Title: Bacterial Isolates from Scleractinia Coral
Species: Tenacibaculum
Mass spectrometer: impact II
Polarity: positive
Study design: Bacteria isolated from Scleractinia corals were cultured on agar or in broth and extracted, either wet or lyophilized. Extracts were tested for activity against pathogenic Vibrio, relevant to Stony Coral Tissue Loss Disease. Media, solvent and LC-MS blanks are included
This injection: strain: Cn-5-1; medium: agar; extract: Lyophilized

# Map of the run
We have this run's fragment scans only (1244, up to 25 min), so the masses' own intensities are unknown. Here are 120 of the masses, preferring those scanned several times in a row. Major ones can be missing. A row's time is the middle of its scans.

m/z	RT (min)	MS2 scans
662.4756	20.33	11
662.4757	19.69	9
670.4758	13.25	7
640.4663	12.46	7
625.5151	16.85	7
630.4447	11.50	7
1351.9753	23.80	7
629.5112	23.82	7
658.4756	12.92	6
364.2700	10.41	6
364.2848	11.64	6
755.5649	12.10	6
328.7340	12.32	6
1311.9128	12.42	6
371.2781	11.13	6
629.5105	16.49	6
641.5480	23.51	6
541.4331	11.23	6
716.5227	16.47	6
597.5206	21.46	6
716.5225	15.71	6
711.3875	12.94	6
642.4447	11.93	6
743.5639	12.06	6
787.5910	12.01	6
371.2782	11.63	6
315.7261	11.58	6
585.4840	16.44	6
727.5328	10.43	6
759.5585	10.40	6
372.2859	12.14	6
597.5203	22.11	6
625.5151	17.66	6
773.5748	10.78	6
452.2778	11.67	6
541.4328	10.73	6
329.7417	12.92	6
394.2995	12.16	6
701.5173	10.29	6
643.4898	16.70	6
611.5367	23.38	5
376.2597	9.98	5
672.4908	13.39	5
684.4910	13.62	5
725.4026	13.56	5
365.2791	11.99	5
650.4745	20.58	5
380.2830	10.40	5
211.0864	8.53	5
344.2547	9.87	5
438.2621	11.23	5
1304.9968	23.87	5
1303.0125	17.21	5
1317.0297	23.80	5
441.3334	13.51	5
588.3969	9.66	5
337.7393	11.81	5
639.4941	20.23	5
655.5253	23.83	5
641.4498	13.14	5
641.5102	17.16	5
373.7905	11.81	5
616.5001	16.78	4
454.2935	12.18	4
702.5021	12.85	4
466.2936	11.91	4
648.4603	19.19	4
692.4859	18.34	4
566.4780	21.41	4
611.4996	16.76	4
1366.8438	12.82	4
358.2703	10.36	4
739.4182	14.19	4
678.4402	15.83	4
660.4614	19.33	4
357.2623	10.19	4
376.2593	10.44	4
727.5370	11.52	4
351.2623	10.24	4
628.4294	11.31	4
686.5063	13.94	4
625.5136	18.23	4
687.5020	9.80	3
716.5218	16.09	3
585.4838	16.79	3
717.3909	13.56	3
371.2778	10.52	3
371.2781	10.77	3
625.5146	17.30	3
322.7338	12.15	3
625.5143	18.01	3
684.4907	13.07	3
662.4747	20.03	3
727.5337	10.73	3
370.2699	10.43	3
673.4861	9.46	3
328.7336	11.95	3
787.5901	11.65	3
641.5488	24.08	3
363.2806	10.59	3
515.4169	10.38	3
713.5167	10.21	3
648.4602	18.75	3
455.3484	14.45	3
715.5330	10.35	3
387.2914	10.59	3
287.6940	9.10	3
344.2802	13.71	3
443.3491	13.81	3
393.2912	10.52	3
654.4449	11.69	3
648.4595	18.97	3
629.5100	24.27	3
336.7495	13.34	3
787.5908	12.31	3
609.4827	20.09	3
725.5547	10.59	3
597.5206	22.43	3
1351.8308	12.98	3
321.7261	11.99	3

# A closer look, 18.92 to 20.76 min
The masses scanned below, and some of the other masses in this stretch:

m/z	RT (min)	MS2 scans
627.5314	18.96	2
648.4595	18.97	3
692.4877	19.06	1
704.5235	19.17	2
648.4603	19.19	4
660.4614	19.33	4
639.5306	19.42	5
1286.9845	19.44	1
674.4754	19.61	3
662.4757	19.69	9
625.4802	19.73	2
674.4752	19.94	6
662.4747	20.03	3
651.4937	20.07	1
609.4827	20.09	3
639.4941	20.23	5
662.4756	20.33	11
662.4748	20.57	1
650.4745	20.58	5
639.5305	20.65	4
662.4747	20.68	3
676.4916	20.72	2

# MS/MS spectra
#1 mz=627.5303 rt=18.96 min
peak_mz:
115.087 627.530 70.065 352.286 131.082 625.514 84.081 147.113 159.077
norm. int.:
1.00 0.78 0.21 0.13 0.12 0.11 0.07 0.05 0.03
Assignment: Best ion formula, uncertain: C36H71N2O6+. Estimated probability 0.51.
Assigned peaks: 627.530 precursor | 352.286 C21H38NO3+ | 147.113 C6H15N2O2+ | 131.082 C5H11N2O2+ | 115.087 C5H11N2O+ | 84.081 C5H10N+ | 70.065 C4H8N+

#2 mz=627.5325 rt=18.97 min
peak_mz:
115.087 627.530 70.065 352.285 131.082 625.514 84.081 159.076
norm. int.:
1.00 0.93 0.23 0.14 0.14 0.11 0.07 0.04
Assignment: Best ion formula, uncertain: C36H71N2O6+. Estimated probability 0.51.
Assigned peaks: 627.530 precursor | 352.285 C21H38NO3+ | 159.076 C6H11N2O3+ | 131.082 C5H11N2O2+ | 115.087 C5H11N2O+ | 84.081 C5H10N+ | 70.065 C4H8N+

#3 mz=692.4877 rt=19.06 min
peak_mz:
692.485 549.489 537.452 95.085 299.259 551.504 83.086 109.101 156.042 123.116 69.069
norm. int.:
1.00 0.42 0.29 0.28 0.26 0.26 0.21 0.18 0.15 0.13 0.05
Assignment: Best ion formula, uncertain: C36H71NO9P+. Another ion of the same compound would help confirm this. Estimated probability 0.68.
Assigned peaks: 692.485 precursor | 551.504 C35H67O4+ | 549.489 C35H65O4+ | 537.452 C33H61O5+ | 299.259 C18H35O3+ | 156.042 C3H11NO4P+ | 123.116 C9H15+ | 109.101 C8H13+ | 95.085 C7H11+ | 83.086 C6H11+ | 69.069 C5H9+

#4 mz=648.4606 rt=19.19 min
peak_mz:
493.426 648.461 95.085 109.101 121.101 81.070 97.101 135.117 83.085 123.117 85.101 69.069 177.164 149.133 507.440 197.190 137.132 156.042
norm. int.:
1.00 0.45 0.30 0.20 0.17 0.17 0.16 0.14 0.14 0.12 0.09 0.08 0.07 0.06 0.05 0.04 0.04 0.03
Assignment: The ion is C34H67NO8P+. Estimated probability 0.99. Likely class: Glycerophospholipids.
Assigned peaks: 648.461 precursor | 507.440 C32H59O4+ | 493.426 C31H57O4+ | 177.164 C13H21+ | 149.133 C11H17+ | 135.117 C10H15+ | 123.117 C9H15+ | 121.101 C9H13+ | 109.101 C8H13+ | 97.101 C7H13+ | 95.085 C7H11+ | 85.101 C6H13+ | 83.085 C6H11+ | 81.070 C6H9+ | 69.069 C5H9+

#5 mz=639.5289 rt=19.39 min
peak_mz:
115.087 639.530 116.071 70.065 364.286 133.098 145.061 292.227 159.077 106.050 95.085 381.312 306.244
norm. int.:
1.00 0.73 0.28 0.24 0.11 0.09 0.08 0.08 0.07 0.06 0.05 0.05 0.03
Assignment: Ion C37H71N2O6+, likely [M+H]+ of C37H70N2O6; structure open. This scan alone may not settle the call. Estimated probability 0.85.
Assigned peaks: 639.530 precursor | 381.312 C22H41N2O3+ | 364.286 C22H38NO3+ | 292.227 C18H30NO2+ | 159.077 C6H11N2O3+ | 145.061 C5H9N2O3+ | 133.098 C5H13N2O2+ | 116.071 C5H10NO2+ | 115.087 C5H11N2O+ | 106.050 C3H8NO3+ | 95.085 C7H11+ | 70.065 C4H8N+

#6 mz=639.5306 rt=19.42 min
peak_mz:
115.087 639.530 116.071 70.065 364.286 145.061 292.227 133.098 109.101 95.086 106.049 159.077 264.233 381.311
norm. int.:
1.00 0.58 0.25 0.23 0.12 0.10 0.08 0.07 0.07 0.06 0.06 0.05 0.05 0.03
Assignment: Ion C37H71N2O6+, likely [M+H]+ of C37H70N2O6; structure open. This scan alone may not settle the call. Estimated probability 0.85.
Assigned peaks: 639.530 precursor | 364.286 C22H38NO3+ | 292.227 C18H30NO2+ | 264.233 C17H30NO+ | 159.077 C6H11N2O3+ | 145.061 C5H9N2O3+ | 133.098 C5H13N2O2+ | 116.071 C5H10NO2+ | 115.087 C5H11N2O+ | 109.101 C8H13+ | 106.049 C3H8NO3+ | 95.086 C7H11+ | 70.065 C4H8N+

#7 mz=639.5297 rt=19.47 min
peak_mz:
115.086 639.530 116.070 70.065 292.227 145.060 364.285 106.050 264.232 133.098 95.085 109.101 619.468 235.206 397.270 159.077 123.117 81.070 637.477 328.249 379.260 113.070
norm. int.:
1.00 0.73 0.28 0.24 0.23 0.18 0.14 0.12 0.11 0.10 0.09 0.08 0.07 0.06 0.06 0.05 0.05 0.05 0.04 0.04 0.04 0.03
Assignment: Ion C37H71N2O6+, likely [M+H]+ of C37H70N2O6; structure open. This scan alone may not settle the call. Estimated probability 0.85.
Assigned peaks: 639.530 precursor | 397.270 C21H37N2O5+ | 364.285 C22H38NO3+ | 292.227 C18H30NO2+ | 264.232 C17H30NO+ | 235.206 C16H27O+ | 159.077 C6H11N2O3+ | 145.060 C5H9N2O3+ | 133.098 C5H13N2O2+ | 123.117 C9H15+ | 116.070 C5H10NO2+ | 115.086 C5H11N2O+ | 109.101 C8H13+ | 106.050 C3H8NO3+ | 95.085 C7H11+ | 81.070 C6H9+ | 70.065 C4H8N+

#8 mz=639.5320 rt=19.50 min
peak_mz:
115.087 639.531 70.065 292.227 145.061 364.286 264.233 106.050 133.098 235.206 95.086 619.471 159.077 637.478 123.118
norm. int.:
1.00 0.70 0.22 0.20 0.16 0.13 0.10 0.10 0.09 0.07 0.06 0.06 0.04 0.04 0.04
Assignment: Ion C37H71N2O6+, likely [M+H]+ of C37H70N2O6; structure open. Estimated probability 0.88.
Assigned peaks: 639.531 precursor | 364.286 C22H38NO3+ | 292.227 C18H30NO2+ | 264.233 C17H30NO+ | 235.206 C16H27O+ | 159.077 C6H11N2O3+ | 145.061 C5H9N2O3+ | 133.098 C5H13N2O2+ | 115.087 C5H11N2O+ | 106.050 C3H8NO3+ | 95.086 C7H11+ | 70.065 C4H8N+

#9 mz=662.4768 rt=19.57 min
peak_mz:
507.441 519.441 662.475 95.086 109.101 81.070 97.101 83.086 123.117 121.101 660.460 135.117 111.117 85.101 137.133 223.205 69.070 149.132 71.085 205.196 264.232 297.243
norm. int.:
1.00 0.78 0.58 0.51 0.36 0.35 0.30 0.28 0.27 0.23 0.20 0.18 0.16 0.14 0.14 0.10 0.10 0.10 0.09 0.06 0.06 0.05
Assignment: The ion is C35H69NO8P+. Estimated probability 0.99. Likely class: Glycerophospholipids.
Assigned peaks: 662.475 precursor | 519.441 C33H59O4+ | 507.441 C32H59O4+ | 297.243 C18H33O3+ | 264.232 C17H30NO+ | 223.205 C15H27O+ | 205.196 C15H25+ | 149.132 C11H17+ | 137.133 C10H17+ | 135.117 C10H15+ | 123.117 C9H15+ | 121.101 C9H13+ | 111.117 C8H15+ | 109.101 C8H13+ | 97.101 C7H13+ | 95.086 C7H11+ | 85.101 C6H13+ | 83.086 C6H11+ | 81.070 C6H9+ | 71.085 C5H11+ | 69.070 C5H9+

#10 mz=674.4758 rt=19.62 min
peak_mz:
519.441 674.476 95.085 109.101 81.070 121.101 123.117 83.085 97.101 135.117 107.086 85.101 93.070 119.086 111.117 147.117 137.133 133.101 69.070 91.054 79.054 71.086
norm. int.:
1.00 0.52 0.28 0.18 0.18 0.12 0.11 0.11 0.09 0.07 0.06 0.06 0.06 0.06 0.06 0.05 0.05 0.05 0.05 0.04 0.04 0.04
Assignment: The ion is C36H69NO8P+. Estimated probability 0.97.
Assigned peaks: 674.476 precursor | 519.441 C33H59O4+ | 147.117 C11H15+ | 137.133 C10H17+ | 135.117 C10H15+ | 133.101 C10H13+ | 123.117 C9H15+ | 121.101 C9H13+ | 119.086 C9H11+ | 111.117 C8H15+ | 109.101 C8H13+ | 107.086 C8H11+ | 97.101 C7H13+ | 95.085 C7H11+ | 93.070 C7H9+ | 91.054 C7H7+ | 85.101 C6H13+ | 83.085 C6H11+ | 81.070 C6H9+ | 69.070 C5H9+

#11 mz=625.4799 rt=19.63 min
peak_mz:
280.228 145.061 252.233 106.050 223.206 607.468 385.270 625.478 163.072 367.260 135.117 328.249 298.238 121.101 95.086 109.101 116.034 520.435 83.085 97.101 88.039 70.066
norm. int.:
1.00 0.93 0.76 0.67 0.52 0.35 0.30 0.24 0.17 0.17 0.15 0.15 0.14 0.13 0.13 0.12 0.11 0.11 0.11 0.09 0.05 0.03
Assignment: Ion C35H65N2O7+, likely [M+H]+ of C35H64N2O7; structure open. Estimated probability 0.99. Likely class: Carboxylic acids and derivatives.
Chance of each structure for C35H64N2O7 [M+H]+: 0.16 CCCCCC=CCCCCCCCC(=O)OC(CCCCCCC)CCCCCCC(=O)NCC(=O)NC(CO)C(=O)O | 0.11 CC(C)CCCCCCCC=CCCC(=O)OC(CCCCCCCCCC(C)C)CC(=O)NCC(=O)NC(CO)C(=O)O (in silico) | 0.73 something else
Assigned peaks: 625.478 precursor | 607.468 C35H63N2O6+ loss of H2O | 520.435 C32H58NO4+ | 385.270 C20H37N2O5+ | 367.260 C20H35N2O4+ | 328.249 C18H34NO4+ | 298.238 C17H32NO3+ | 280.228 C17H30NO2+ | 252.233 C16H30NO+ | 223.206 C15H27O+ | 163.072 C5H11N2O4+ | 145.061 C5H9N2O3+ | 135.117 C10H15+ | 121.101 C9H13+ | 116.034 C4H6NO3+ | 109.101 C8H13+ | 106.050 C3H8NO3+ | 97.101 C7H13+ | 95.086 C7H11+ | 88.039 C3H6NO2+ | 83.085 C6H11+

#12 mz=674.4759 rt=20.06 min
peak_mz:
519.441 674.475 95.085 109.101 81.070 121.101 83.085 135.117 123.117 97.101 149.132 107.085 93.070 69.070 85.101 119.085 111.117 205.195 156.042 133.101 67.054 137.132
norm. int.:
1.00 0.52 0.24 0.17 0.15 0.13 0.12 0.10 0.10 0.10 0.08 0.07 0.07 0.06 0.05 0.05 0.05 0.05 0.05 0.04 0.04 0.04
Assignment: The ion is C36H69NO8P+. Estimated probability 0.97. Likely class: Glycerophospholipids.
Assigned peaks: 674.475 precursor | 519.441 C33H59O4+ | 205.195 C15H25+ | 156.042 C3H11NO4P+ | 149.132 C11H17+ | 135.117 C10H15+ | 133.101 C10H13+ | 123.117 C9H15+ | 121.101 C9H13+ | 119.085 C9H11+ | 111.117 C8H15+ | 109.101 C8H13+ | 107.085 C8H11+ | 97.101 C7H13+ | 95.085 C7H11+ | 93.070 C7H9+ | 85.101 C6H13+ | 83.085 C6H11+ | 81.070 C6H9+ | 69.070 C5H9+

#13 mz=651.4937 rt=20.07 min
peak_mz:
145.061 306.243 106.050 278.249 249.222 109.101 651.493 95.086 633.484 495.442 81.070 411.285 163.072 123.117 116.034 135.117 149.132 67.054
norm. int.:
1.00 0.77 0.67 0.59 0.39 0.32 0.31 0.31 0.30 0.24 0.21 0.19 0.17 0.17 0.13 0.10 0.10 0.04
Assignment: Ion C37H67N2O7+, likely [M+H]+ of C37H66N2O7; structure open. Estimated probability 0.87. Likely class: Carboxylic acids and derivatives.
Assigned peaks: 651.493 precursor | 633.484 C37H65N2O6+ loss of H2O | 495.442 C31H59O4+ | 411.285 C22H39N2O5+ | 306.243 C19H32NO2+ | 278.249 C18H32NO+ | 249.222 C17H29O+ | 163.072 C5H11N2O4+ | 149.132 C11H17+ | 145.061 C5H9N2O3+ | 135.117 C10H15+ | 123.117 C9H15+ | 116.034 C4H6NO3+ | 109.101 C8H13+ | 106.050 C3H8NO3+ | 95.086 C7H11+ | 81.070 C6H9+ | 67.054 C5H7+

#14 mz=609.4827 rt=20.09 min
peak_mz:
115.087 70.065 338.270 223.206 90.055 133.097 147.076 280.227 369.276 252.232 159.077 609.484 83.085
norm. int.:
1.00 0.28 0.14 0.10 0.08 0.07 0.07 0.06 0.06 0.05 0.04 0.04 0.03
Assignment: Ion C35H65N2O6+, likely [M+H]+ of C35H64N2O6; structure open. Estimated probability 0.86. Likely class: Carboxylic acids and derivatives.
Assigned peaks: 609.484 precursor | 369.276 C20H37N2O4+ | 338.270 C20H36NO3+ | 280.227 C17H30NO2+ | 252.232 C16H30NO+ | 223.206 C15H27O+ | 159.077 C6H11N2O3+ | 147.076 C5H11N2O3+ | 133.097 C5H13N2O2+ | 115.087 C5H11N2O+ | 90.055 C3H8NO2+ | 70.065 C4H8N+

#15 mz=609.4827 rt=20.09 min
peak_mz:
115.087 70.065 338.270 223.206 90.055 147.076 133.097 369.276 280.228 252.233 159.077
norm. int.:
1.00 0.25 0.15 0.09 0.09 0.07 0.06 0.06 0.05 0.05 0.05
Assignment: Ion C35H65N2O6+, likely [M+H]+ of C35H64N2O6; structure open. Estimated probability 0.86. Likely class: Carboxylic acids and derivatives.
Assigned peaks: 369.276 C20H37N2O4+ | 338.270 C20H36NO3+ | 280.228 C17H30NO2+ | 252.233 C16H30NO+ | 223.206 C15H27O+ | 159.077 C6H11N2O3+ | 147.076 C5H11N2O3+ | 133.097 C5H13N2O2+ | 115.087 C5H11N2O+ | 90.055 C3H8NO2+ | 70.065 C4H8N+

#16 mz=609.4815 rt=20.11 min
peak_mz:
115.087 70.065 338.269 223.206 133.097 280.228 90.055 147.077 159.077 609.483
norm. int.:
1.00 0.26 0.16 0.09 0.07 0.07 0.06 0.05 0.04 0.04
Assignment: Ion C35H65N2O6+, likely [M+H]+ of C35H64N2O6; structure open. Estimated probability 0.86.
Assigned peaks: 609.483 precursor | 338.269 C20H36NO3+ | 280.228 C17H30NO2+ | 223.206 C15H27O+ | 159.077 C6H11N2O3+ | 147.077 C5H11N2O3+ | 133.097 C5H13N2O2+ | 115.087 C5H11N2O+ | 90.055 C3H8NO2+ | 70.065 C4H8N+

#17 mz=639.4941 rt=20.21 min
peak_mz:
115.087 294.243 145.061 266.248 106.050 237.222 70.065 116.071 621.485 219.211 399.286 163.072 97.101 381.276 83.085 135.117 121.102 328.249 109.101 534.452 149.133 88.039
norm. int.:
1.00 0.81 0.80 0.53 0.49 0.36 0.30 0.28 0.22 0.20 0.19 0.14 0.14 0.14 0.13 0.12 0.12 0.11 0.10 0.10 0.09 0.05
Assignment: Ion C36H67N2O7+, likely [M+H]+ of C36H66N2O7; structure open. Estimated probability 0.97. Likely class: Carboxylic acids and derivatives.
Chance of each structure for C36H66N2O7 [M+H]+: 0.19 CC(C)CCCCCCCC=CCCC(=O)OC(CCCCCCCCCCC(C)C)CC(=O)NCC(=O)NC(CO)C(=O)O | 0.12 CCCCCC=CCCCCCCCC(=O)OC(CCCCCCCC)CCCCCCC(=O)NCC(=O)NC(CO)C(=O)O | 0.69 something else
Assigned peaks: 621.485 C36H65N2O6+ loss of H2O | 534.452 C33H60NO4+ | 399.286 C21H39N2O5+ | 381.276 C21H37N2O4+ | 328.249 C18H34NO4+ | 294.243 C18H32NO2+ | 266.248 C17H32NO+ | 237.222 C16H29O+ | 219.211 C16H27+ | 163.072 C5H11N2O4+ | 149.133 C11H17+ | 145.061 C5H9N2O3+ | 135.117 C10H15+ | 121.102 C9H13+ | 116.071 C5H10NO2+ | 115.087 C5H11N2O+ | 109.101 C8H13+ | 106.050 C3H8NO3+ | 97.101 C7H13+ | 88.039 C3H6NO2+ | 83.085 C6H11+ | 70.065 C4H8N+

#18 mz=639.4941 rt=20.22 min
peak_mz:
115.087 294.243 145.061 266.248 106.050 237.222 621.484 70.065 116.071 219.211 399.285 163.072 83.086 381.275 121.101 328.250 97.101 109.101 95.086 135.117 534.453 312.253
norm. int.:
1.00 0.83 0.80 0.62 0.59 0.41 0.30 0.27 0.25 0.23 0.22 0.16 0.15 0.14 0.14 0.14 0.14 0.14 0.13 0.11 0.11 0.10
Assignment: Ion C36H67N2O7+, likely [M+H]+ of C36H66N2O7; structure open. Estimated probability 0.95. Likely class: Carboxylic acids and derivatives.
Assigned peaks: 621.484 C36H65N2O6+ loss of H2O | 534.453 C33H60NO4+ | 399.285 C21H39N2O5+ | 381.275 C21H37N2O4+ | 328.250 C21H32N2O+• | 312.253 C18H34NO3+ | 294.243 C18H32NO2+ | 266.248 C17H32NO+ | 237.222 C16H29O+ | 219.211 C16H27+ | 163.072 C5H11N2O4+ | 145.061 C5H9N2O3+ | 135.117 C10H15+ | 121.101 C9H13+ | 116.071 C5H10NO2+ | 115.087 C5H11N2O+ | 109.101 C8H13+ | 106.050 C3H8NO3+ | 97.101 C7H13+ | 95.086 C7H11+ | 83.086 C6H11+ | 70.065 C4H8N+

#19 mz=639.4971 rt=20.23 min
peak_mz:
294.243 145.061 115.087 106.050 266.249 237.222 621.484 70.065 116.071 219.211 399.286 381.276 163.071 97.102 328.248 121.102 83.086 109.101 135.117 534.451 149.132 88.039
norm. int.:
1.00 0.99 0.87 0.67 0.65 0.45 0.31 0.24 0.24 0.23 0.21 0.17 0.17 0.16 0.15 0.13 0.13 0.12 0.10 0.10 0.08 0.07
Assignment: Ion C36H67N2O7+, likely [M+H]+ of C36H66N2O7; structure open. Estimated probability 0.95.
Assigned peaks: 621.484 C36H65N2O6+ loss of H2O | 534.451 C33H60NO4+ | 399.286 C21H39N2O5+ | 381.276 C21H37N2O4+ | 328.248 C18H34NO4+ | 294.243 C18H32NO2+ | 266.249 C17H32NO+ | 237.222 C16H29O+ | 219.211 C16H27+ | 163.071 C5H11N2O4+ | 149.132 C11H17+ | 145.061 C5H9N2O3+ | 135.117 C10H15+ | 121.102 C9H13+ | 116.071 C5H10NO2+ | 115.087 C5H11N2O+ | 109.101 C8H13+ | 106.050 C3H8NO3+ | 97.102 C7H13+ | 88.039 C3H6NO2+ | 83.086 C6H11+ | 70.065 C4H8N+

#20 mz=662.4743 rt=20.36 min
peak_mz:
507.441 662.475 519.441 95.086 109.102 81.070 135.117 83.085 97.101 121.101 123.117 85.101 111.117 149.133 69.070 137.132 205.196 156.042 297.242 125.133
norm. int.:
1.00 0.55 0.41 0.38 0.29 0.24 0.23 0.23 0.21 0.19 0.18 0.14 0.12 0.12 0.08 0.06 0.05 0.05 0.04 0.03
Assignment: The ion is C35H69NO8P+. Estimated probability 0.99. Likely class: Glycerophospholipids.
Assigned peaks: 662.475 precursor | 519.441 C33H59O4+ | 507.441 C32H59O4+ | 205.196 C15H25+ | 156.042 C3H11NO4P+ | 149.133 C11H17+ | 137.132 C10H17+ | 135.117 C10H15+ | 123.117 C9H15+ | 121.101 C9H13+ | 111.117 C8H15+ | 109.102 C8H13+ | 97.101 C7H13+ | 95.086 C7H11+ | 85.101 C6H13+ | 83.085 C6H11+ | 81.070 C6H9+ | 69.070 C5H9+

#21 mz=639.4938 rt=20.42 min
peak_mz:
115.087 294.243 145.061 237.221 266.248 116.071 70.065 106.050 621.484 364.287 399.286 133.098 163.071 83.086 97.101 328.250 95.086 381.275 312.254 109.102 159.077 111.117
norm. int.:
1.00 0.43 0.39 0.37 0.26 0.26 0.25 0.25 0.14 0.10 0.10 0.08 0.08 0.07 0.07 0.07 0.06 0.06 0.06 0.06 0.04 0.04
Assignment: Ion C36H67N2O7+, likely [M+H]+ of C36H66N2O7; structure open. Estimated probability 0.96. Likely class: Carboxylic acids and derivatives.
Chance of each structure for C36H66N2O7 [M+H]+: 0.19 CC(C)CCCCCCCC=CCCC(=O)OC(CCCCCCCCCCC(C)C)CC(=O)NCC(=O)NC(CO)C(=O)O | 0.12 CCCCCC=CCCCCCCCC(=O)OC(CCCCCCCC)CCCCCCC(=O)NCC(=O)NC(CO)C(=O)O | 0.69 something else
Assigned peaks: 621.484 C36H65N2O6+ loss of H2O | 399.286 C21H39N2O5+ | 381.275 C21H37N2O4+ | 364.287 C22H38NO3+ | 328.250 C18H34NO4+ | 312.254 C18H34NO3+ | 294.243 C18H32NO2+ | 266.248 C17H32NO+ | 237.221 C16H29O+ | 163.071 C5H11N2O4+ | 145.061 C5H9N2O3+ | 133.098 C5H13N2O2+ | 116.071 C5H10NO2+ | 115.087 C5H11N2O+ | 109.102 C8H13+ | 106.050 C3H8NO3+ | 97.101 C7H13+ | 95.086 C7H11+ | 83.086 C6H11+ | 70.065 C4H8N+

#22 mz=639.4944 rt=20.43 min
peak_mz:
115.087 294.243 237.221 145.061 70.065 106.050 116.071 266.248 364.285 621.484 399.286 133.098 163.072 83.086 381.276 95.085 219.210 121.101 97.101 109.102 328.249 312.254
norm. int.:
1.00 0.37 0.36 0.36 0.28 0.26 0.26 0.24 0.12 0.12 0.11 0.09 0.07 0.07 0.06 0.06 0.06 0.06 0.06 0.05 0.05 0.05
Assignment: Ion C36H67N2O7+, likely [M+H]+ of C36H66N2O7; structure open. Estimated probability 0.96. Likely class: Carboxylic acids and derivatives.
Chance of each structure for C36H66N2O7 [M+H]+: 0.19 CC(C)CCCCCCCC=CCCC(=O)OC(CCCCCCCCCCC(C)C)CC(=O)NCC(=O)NC(CO)C(=O)O | 0.12 CCCCCC=CCCCCCCCC(=O)OC(CCCCCCCC)CCCCCCC(=O)NCC(=O)NC(CO)C(=O)O | 0.69 something else
Assigned peaks: 621.484 C36H65N2O6+ loss of H2O | 399.286 C21H39N2O5+ | 381.276 C21H37N2O4+ | 364.285 C22H38NO3+ | 328.249 C18H34NO4+ | 312.254 C18H34NO3+ | 294.243 C18H32NO2+ | 266.248 C17H32NO+ | 237.221 C16H29O+ | 219.210 C16H27+ | 163.072 C5H11N2O4+ | 145.061 C5H9N2O3+ | 133.098 C5H13N2O2+ | 121.101 C9H13+ | 116.071 C5H10NO2+ | 115.087 C5H11N2O+ | 109.102 C8H13+ | 106.050 C3H8NO3+ | 97.101 C7H13+ | 95.085 C7H11+ | 83.086 C6H11+ | 70.065 C4H8N+

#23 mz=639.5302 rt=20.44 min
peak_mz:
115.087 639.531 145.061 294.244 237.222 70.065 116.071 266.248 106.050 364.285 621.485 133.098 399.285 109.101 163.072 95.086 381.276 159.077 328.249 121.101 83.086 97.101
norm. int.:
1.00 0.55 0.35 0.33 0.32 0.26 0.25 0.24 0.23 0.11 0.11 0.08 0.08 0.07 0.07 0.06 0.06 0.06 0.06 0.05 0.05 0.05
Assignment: Best ion formula, uncertain: C37H71N2O6+. This spectrum alone may not be enough to confirm it. Estimated probability 0.51.
Assigned peaks: 639.531 precursor | 399.285 C21H39N2O5+ | 381.276 C21H37N2O4+ | 364.285 C22H38NO3+ | 328.249 C18H34NO4+ | 294.244 C18H32NO2+ | 266.248 C17H32NO+ | 237.222 C16H29O+ | 163.072 C5H11N2O4+ | 159.077 C6H11N2O3+ | 145.061 C5H9N2O3+ | 133.098 C5H13N2O2+ | 121.101 C9H13+ | 116.071 C5H10NO2+ | 115.087 C5H11N2O+ | 109.101 C8H13+ | 106.050 C3H8NO3+ | 97.101 C7H13+ | 95.086 C7H11+ | 83.086 C6H11+ | 70.065 C4H8N+

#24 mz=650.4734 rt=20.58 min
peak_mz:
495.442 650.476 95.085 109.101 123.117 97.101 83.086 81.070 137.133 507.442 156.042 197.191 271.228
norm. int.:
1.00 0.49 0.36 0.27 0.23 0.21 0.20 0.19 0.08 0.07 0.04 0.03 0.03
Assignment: The ion is C34H69NO8P+. Estimated probability 1.00. Likely class: Glycerophospholipids.
Assigned peaks: 650.476 precursor | 507.442 C32H59O4+ | 495.442 C31H59O4+ | 137.133 C10H17+ | 123.117 C9H15+ | 109.101 C8H13+ | 97.101 C7H13+ | 95.085 C7H11+ | 83.086 C6H11+ | 81.070 C6H9+

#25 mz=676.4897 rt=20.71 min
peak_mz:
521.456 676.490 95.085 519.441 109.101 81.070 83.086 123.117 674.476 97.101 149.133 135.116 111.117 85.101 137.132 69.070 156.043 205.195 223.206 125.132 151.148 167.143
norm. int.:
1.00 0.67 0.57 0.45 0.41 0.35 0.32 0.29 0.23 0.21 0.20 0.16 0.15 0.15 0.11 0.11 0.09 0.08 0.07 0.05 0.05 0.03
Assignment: The ion is C36H71NO8P+. Estimated probability 0.99. Likely class: Glycerophospholipids.
Assigned peaks: 676.490 precursor | 521.456 C33H61O4+ | 519.441 C33H59O4+ | 223.206 C15H27O+ | 205.195 C15H25+ | 156.043 C10H6NO+ | 151.148 C11H19+ | 149.133 C11H17+ | 137.132 C10H17+ | 135.116 C10H15+ | 125.132 C9H17+ | 123.117 C9H15+ | 111.117 C8H15+ | 109.101 C8H13+ | 97.101 C7H13+ | 95.085 C7H11+ | 85.101 C6H13+ | 83.086 C6H11+ | 81.070 C6H9+ | 69.070 C5H9+

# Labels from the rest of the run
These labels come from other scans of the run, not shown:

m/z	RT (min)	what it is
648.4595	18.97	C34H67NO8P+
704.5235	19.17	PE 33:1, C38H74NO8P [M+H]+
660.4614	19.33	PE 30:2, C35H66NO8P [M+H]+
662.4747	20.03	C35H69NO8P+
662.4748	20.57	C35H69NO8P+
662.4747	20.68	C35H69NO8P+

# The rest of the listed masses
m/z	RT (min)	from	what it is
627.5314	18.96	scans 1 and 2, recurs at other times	tentatively C36H71N2O6+ (perhaps background, or a peak's tail)
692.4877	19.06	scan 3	tentatively C36H71NO9P+
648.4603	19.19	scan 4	C34H67NO8P+
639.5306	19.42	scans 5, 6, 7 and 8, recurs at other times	probably C37H70N2O6 [M+H]+ (perhaps background, or a peak's tail)
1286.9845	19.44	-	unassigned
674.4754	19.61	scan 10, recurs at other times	C36H69NO8P+ (perhaps background, or a peak's tail)
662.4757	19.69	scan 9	C35H69NO8P+
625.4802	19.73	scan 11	probably C35H64N2O7 [M+H]+
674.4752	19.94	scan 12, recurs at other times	C36H69NO8P+ (perhaps background, or a peak's tail)
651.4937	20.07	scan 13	probably C37H66N2O7 [M+H]+
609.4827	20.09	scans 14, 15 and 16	probably C35H64N2O6 [M+H]+
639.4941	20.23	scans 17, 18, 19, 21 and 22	probably C36H66N2O7 [M+H]+
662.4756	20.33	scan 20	C35H69NO8P+
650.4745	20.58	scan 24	C34H69NO8P+
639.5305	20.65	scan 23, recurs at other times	tentatively C37H71N2O6+ (perhaps background, or a peak's tail)
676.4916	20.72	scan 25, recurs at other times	C36H71NO8P+ (perhaps background, or a peak's tail)